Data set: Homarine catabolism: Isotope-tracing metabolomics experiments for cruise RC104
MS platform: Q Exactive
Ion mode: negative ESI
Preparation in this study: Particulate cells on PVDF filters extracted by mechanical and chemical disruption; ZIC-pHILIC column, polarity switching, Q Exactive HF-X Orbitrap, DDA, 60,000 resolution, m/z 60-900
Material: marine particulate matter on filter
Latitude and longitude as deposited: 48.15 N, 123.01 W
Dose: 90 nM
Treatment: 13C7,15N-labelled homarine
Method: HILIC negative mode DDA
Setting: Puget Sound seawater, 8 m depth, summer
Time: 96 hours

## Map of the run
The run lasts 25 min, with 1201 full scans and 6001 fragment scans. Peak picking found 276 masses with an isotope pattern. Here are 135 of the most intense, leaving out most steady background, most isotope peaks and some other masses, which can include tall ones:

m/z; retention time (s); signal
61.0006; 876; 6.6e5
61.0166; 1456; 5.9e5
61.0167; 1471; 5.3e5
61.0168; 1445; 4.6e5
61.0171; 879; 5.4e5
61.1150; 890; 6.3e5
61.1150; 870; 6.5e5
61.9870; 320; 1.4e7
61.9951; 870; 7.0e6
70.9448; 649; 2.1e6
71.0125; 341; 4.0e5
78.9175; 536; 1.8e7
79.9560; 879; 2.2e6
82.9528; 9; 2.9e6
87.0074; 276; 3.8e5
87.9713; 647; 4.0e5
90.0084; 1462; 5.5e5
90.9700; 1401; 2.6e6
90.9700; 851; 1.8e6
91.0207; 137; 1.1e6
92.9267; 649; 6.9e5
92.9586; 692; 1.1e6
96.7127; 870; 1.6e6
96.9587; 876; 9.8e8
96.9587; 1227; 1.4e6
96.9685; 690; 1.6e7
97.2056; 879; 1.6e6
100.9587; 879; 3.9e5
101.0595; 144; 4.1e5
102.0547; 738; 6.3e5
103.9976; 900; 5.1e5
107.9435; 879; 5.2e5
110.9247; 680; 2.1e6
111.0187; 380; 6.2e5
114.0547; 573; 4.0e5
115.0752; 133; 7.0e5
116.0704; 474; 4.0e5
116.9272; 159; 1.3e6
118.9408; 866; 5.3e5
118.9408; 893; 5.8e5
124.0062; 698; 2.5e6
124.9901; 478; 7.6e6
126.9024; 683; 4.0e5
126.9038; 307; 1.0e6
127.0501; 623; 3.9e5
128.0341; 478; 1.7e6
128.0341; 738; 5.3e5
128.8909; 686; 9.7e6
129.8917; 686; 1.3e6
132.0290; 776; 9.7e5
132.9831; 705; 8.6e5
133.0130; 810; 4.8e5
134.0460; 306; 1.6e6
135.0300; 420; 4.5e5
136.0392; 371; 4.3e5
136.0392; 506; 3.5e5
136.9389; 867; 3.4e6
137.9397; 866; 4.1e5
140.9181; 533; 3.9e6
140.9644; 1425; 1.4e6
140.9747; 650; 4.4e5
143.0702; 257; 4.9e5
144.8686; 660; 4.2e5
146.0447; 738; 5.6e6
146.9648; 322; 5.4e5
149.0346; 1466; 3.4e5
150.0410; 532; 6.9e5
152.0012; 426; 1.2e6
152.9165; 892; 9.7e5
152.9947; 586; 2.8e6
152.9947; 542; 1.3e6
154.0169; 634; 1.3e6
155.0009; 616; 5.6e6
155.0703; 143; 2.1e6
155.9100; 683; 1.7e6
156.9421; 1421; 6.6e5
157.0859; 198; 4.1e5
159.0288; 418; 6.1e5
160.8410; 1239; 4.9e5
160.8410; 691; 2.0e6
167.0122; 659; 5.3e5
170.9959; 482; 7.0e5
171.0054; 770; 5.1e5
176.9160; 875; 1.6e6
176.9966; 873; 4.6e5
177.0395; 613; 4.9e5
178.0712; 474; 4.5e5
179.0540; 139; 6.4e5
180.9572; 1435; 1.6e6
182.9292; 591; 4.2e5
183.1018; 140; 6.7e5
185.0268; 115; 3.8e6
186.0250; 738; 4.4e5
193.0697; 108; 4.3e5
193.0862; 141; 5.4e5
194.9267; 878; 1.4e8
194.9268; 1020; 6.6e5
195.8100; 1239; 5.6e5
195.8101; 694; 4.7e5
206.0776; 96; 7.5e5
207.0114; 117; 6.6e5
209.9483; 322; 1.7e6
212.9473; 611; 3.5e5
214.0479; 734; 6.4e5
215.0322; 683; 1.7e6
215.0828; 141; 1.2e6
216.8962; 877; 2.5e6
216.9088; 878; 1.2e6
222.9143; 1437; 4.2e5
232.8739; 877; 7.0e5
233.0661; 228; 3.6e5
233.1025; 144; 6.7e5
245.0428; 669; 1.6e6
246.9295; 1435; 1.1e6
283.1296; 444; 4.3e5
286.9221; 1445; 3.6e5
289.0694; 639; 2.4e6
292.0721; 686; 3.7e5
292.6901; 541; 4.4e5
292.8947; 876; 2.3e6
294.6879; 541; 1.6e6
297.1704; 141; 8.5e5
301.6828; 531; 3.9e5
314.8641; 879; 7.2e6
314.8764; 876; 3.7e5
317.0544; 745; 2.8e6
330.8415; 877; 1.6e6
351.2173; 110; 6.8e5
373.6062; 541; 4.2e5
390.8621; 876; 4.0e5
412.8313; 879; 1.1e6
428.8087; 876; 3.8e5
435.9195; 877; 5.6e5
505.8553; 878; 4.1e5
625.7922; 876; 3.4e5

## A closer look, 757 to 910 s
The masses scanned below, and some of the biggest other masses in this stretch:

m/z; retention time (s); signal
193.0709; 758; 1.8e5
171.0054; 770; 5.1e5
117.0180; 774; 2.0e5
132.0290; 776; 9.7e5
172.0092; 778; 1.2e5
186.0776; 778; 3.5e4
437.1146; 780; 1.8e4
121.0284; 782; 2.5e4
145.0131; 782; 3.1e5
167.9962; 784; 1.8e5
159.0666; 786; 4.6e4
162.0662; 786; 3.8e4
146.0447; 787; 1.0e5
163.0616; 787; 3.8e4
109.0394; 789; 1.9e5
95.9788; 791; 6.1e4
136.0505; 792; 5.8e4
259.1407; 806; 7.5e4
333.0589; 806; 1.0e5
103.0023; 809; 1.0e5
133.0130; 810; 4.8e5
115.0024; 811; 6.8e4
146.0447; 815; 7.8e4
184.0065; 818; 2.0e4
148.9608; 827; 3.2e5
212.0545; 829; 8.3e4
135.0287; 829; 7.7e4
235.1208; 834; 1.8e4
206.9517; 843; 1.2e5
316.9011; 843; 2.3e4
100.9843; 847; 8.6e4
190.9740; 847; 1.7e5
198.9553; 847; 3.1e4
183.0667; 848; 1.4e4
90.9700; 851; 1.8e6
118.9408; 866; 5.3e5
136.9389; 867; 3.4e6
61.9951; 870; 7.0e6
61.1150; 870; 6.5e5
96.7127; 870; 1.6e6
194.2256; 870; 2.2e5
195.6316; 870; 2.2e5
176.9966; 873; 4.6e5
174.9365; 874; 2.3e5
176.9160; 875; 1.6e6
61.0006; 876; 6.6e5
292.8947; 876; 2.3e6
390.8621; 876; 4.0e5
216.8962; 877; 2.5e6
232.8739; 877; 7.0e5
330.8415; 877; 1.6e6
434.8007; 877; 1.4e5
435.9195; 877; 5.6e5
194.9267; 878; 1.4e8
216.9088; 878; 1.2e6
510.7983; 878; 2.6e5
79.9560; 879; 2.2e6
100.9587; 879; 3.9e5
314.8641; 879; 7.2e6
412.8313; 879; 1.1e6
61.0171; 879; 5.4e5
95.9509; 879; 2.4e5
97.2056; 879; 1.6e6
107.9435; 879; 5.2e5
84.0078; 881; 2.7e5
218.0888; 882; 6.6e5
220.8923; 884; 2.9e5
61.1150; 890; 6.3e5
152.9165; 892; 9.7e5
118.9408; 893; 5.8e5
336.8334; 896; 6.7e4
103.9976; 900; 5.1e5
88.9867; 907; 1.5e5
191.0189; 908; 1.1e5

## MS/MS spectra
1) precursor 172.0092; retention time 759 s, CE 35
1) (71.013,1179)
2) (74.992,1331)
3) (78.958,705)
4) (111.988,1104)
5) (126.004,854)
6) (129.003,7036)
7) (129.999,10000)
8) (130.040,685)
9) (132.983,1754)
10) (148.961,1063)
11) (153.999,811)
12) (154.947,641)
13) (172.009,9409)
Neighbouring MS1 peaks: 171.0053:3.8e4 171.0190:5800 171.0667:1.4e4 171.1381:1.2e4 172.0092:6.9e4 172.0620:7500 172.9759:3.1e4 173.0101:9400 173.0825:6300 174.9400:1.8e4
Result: Ion formula probably C3H8O6P-. What was isolated is the M+1 isotope of that ion.

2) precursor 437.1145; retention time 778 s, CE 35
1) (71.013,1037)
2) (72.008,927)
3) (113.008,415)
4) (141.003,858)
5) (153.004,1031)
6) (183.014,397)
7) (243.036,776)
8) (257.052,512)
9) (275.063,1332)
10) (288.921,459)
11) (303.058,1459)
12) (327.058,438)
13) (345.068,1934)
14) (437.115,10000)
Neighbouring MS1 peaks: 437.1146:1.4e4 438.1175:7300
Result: Precursor loses C6H10O5 to 275.063, C6H12O6 to 257.052, C12H20O10 to 113.008.

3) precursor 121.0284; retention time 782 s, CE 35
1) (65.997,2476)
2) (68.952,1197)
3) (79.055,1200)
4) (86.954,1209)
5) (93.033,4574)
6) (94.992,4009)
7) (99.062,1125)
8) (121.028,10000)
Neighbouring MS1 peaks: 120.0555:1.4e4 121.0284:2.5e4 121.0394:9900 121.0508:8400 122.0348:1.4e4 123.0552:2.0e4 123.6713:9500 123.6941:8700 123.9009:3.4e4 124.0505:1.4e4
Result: Precursor loses CO to 93.033.

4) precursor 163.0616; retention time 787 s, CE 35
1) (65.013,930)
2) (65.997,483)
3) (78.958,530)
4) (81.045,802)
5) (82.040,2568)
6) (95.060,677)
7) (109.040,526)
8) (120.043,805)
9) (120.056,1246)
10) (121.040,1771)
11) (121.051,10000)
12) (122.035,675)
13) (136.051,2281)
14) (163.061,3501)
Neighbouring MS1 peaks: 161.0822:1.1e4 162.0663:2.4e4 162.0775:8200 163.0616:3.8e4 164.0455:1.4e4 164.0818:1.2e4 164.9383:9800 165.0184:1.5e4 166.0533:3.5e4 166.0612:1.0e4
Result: Ion formula probably C7H7N4O-. Another ion of the same compound would help confirm this.

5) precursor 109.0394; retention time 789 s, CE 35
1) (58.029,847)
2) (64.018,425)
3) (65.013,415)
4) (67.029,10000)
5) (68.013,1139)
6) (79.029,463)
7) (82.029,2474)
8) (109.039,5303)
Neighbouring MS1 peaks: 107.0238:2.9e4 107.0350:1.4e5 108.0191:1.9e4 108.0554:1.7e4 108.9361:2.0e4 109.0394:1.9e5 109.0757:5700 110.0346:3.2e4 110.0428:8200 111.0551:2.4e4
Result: Precursor loses HCN to 82.029, C2H2O to 67.029.

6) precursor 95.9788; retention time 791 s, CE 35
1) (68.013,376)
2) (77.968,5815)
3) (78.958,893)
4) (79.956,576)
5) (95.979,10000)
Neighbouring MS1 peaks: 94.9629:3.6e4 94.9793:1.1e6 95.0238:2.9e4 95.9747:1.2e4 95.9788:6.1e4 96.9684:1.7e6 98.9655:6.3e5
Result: Reads as inorganic or metal-containing ion.

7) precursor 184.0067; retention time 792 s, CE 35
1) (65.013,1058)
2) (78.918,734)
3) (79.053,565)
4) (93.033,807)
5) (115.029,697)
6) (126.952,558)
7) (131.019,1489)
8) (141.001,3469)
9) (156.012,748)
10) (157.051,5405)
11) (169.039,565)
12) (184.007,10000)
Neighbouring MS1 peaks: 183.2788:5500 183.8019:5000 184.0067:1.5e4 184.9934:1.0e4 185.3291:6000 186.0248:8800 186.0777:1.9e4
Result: Precursor loses CO to 156.012, HNCO to 141.001.

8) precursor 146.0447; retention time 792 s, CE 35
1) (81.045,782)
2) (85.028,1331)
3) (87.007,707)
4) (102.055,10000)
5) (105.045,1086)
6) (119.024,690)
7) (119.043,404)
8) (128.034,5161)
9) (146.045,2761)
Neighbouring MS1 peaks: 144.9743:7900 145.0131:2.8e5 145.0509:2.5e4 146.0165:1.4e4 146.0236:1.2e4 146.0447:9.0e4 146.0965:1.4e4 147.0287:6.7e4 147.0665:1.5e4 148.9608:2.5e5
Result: Ion formula probably C5H8NO4-. The call may need more than this one scan.

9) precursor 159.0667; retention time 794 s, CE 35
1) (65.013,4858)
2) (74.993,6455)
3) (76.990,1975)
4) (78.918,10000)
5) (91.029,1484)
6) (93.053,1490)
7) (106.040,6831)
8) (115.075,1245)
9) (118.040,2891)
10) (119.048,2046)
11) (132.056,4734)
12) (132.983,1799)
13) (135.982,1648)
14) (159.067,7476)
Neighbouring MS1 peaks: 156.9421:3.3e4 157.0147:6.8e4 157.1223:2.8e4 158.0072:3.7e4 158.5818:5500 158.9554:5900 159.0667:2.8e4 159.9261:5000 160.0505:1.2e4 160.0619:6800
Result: Ion formula probably C8H7N4-. The call may need more than this one scan.

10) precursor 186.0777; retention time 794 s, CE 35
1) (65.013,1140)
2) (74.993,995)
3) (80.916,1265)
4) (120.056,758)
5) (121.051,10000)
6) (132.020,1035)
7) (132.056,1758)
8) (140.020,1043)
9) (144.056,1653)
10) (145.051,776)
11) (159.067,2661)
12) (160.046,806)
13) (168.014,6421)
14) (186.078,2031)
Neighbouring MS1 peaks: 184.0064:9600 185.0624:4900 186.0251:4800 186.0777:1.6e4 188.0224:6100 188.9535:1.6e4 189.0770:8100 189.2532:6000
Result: Ion formula C9H8N5-; adduct and structure open. A better scan would help confirm this.

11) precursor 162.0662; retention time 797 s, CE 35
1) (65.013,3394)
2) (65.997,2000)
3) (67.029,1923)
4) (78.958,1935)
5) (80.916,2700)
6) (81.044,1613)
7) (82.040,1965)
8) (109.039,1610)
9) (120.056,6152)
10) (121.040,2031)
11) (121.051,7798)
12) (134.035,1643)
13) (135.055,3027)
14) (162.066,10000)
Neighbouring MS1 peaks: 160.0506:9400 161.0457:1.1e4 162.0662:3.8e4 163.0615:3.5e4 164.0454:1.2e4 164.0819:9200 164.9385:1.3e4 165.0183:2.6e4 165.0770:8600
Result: Precursor loses HCN to 135.055, C2H4 to 134.035, C2H2O to 120.056.

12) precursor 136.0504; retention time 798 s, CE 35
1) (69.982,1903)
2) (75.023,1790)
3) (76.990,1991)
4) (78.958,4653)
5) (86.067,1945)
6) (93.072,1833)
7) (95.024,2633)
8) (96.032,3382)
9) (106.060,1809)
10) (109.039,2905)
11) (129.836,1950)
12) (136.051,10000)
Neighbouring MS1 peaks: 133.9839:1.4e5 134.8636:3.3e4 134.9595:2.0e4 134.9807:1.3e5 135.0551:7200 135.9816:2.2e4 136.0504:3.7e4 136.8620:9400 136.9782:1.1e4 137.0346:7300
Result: Ion formula probably C6H6N3O-. A better scan would help confirm this.

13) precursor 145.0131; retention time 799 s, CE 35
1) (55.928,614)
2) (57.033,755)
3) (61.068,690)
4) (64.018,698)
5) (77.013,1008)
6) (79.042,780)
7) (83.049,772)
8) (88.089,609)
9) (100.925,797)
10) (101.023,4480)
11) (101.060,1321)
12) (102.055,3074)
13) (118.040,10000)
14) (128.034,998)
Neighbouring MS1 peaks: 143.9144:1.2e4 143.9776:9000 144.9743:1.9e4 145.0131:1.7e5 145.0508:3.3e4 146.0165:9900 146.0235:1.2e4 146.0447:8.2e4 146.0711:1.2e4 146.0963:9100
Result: Ion formula probably C5H5O5-. The call may need more than this one scan. Some main peaks are unassigned, so the spectrum may be mixed.

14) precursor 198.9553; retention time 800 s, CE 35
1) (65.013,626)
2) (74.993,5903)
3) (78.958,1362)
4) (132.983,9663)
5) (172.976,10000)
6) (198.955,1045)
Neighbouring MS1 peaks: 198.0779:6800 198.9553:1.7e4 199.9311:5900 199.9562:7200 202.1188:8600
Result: Reads as inorganic or metal-containing ion.

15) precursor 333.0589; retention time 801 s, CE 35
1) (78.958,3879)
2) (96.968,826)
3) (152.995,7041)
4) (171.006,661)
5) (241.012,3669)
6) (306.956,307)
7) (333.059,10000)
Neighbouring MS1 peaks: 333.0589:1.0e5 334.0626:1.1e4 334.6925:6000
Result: Ion formula C9H18O11P-; adduct and structure open. A better scan would help confirm this.

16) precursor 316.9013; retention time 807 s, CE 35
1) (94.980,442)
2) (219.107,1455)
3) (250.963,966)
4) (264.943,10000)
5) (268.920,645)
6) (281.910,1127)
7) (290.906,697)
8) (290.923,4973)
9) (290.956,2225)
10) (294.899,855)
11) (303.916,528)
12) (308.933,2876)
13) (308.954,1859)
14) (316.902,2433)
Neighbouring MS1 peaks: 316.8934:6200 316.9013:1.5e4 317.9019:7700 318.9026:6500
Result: Reads as inorganic or metal-containing ion.

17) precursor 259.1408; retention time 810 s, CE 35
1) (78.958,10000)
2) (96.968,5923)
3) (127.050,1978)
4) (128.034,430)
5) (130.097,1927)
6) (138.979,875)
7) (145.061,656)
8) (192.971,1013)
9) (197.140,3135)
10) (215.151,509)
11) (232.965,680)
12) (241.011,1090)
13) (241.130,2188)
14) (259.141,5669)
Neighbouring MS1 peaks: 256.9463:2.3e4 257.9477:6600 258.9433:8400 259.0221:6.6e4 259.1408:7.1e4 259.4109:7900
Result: Ion formula C10H19N4O4-; adduct and structure open. A better scan would help confirm this. The spectrum may be mixed.

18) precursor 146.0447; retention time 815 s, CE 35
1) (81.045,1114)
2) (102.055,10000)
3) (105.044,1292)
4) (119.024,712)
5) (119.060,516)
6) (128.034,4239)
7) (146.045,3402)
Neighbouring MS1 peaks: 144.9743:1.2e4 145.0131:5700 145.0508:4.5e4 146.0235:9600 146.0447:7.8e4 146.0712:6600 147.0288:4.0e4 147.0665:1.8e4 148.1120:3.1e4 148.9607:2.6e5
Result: Ion formula probably C5H8NO4-. The call may need more than this one scan.

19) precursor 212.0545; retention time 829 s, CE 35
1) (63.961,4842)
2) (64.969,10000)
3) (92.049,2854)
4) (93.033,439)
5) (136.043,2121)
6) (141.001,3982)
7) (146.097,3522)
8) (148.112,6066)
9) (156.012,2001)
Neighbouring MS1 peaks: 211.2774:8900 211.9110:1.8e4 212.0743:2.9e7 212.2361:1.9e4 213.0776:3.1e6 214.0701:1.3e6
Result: Ion formula probably C9H10NO5-. The call may need more than this one scan. The spectrum may be mixed.

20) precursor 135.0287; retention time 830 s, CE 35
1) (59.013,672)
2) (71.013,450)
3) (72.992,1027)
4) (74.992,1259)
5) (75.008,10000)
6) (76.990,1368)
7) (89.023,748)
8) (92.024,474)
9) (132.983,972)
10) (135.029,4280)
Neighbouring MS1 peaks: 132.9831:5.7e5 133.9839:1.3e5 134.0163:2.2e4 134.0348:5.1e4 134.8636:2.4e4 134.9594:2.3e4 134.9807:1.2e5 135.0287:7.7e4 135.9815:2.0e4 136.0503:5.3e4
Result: Ion formula C4H7O5-; adduct and structure open. The spectrum may be mixed.

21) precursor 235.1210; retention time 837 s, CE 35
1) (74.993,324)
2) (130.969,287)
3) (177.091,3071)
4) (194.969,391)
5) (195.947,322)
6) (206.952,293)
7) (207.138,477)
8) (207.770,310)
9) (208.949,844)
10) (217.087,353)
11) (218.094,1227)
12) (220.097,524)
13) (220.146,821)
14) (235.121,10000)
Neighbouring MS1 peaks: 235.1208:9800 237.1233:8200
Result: Precursor loses NH3 to 218.094. Formula candidates: C11H15N4O2-, score 0.31.

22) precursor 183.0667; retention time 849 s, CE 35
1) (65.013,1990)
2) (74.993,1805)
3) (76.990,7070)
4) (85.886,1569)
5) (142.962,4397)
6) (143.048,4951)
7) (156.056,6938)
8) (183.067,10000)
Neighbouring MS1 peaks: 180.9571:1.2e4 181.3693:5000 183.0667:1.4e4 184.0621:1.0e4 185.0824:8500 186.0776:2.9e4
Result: Ion formula probably C9H11O4-. Some main peaks are unassigned, so the spectrum may be mixed.

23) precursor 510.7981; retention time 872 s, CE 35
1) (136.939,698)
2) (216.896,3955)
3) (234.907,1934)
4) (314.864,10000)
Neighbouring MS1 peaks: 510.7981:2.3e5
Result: Reads as inorganic or metal-containing ion.

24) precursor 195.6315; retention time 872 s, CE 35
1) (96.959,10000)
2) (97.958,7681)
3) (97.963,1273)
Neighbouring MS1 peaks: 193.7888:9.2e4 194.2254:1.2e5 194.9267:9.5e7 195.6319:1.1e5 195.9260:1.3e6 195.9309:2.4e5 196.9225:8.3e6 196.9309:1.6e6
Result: Reads as inorganic or metal-containing ion. The spectrum may be mixed.

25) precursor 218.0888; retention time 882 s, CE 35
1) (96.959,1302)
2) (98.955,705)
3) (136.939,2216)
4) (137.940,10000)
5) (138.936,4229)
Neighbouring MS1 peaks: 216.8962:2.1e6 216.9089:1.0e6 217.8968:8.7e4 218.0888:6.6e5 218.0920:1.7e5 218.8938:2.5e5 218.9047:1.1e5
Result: Ion formula probably C6H12N5O4-. Some main peaks are unassigned, so the spectrum may be mixed.

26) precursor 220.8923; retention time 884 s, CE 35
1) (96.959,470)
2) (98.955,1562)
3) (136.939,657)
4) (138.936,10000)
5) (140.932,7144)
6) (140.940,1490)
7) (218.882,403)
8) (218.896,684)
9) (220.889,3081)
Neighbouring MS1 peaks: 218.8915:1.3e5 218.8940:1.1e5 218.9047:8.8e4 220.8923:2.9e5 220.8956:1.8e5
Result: Reads as inorganic or metal-containing ion.

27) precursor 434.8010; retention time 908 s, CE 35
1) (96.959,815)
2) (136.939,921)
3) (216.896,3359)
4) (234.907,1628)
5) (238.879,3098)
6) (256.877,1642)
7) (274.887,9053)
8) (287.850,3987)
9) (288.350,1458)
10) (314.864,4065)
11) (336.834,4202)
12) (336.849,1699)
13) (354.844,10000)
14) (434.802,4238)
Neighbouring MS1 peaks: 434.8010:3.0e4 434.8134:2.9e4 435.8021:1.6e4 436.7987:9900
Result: Reads as inorganic or metal-containing ion.

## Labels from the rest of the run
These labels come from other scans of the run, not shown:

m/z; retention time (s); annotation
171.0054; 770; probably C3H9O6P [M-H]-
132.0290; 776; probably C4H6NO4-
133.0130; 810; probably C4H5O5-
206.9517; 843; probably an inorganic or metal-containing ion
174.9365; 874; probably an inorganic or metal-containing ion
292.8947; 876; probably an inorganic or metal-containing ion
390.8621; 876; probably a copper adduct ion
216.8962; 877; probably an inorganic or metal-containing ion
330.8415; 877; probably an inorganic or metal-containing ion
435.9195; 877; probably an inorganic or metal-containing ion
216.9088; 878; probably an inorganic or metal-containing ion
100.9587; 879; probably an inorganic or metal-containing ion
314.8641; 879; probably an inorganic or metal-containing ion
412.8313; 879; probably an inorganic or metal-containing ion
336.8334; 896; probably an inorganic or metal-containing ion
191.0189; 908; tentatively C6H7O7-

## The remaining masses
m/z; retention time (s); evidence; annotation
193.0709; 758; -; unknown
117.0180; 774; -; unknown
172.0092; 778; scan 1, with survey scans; probably an isotope peak of 171.0054
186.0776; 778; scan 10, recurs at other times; probably C9H8N5- (perhaps background, or a peak's tail)
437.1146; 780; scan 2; unknown
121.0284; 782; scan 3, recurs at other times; unknown (perhaps background, or a peak's tail)
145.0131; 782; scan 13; tentatively C5H5O5- (the spectrum may be mixed)
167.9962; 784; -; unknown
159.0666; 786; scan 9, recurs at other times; tentatively C8H7N4- (perhaps background, or a peak's tail)
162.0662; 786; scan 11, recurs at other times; unknown (perhaps background, or a peak's tail)
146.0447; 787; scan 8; tentatively C5H8NO4-
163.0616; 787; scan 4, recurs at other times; tentatively C7H7N4O- (perhaps background, or a peak's tail)
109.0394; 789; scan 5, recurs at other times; unknown (perhaps background, or a peak's tail)
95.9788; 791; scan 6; probably an inorganic or metal-containing ion
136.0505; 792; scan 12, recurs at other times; tentatively C6H6N3O- (perhaps background, or a peak's tail)
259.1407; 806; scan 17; probably C10H19N4O4- (the spectrum may be mixed)
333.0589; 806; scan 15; probably C9H18O11P-
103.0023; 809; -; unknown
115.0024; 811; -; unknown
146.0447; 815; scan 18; tentatively C5H8NO4-
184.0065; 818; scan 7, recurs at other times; unknown (perhaps background, or a peak's tail)
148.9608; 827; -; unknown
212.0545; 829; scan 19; tentatively C9H10NO5- (the spectrum may be mixed)
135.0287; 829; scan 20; probably C4H7O5- (the spectrum may be mixed)
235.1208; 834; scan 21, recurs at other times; unknown (perhaps background, or a peak's tail)
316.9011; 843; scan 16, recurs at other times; probably an inorganic or metal-containing ion (perhaps background, or a peak's tail)
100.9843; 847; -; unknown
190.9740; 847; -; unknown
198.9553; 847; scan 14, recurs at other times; probably an inorganic or metal-containing ion (perhaps background, or a peak's tail)
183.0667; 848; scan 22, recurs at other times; tentatively C9H11O4- (the spectrum may be mixed) (perhaps background, or a peak's tail)
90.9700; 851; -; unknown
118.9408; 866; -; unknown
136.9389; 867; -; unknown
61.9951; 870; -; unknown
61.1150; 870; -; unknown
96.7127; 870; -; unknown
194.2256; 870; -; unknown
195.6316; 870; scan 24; probably an inorganic or metal-containing ion
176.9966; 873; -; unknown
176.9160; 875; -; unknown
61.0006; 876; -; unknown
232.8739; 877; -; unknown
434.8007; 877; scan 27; probably an inorganic or metal-containing ion
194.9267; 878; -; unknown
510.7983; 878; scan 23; probably an inorganic or metal-containing ion
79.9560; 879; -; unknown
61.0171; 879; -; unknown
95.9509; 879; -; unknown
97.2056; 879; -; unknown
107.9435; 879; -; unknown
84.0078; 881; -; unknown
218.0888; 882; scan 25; tentatively C6H12N5O4- (the spectrum may be mixed)
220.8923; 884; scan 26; probably an inorganic or metal-containing ion
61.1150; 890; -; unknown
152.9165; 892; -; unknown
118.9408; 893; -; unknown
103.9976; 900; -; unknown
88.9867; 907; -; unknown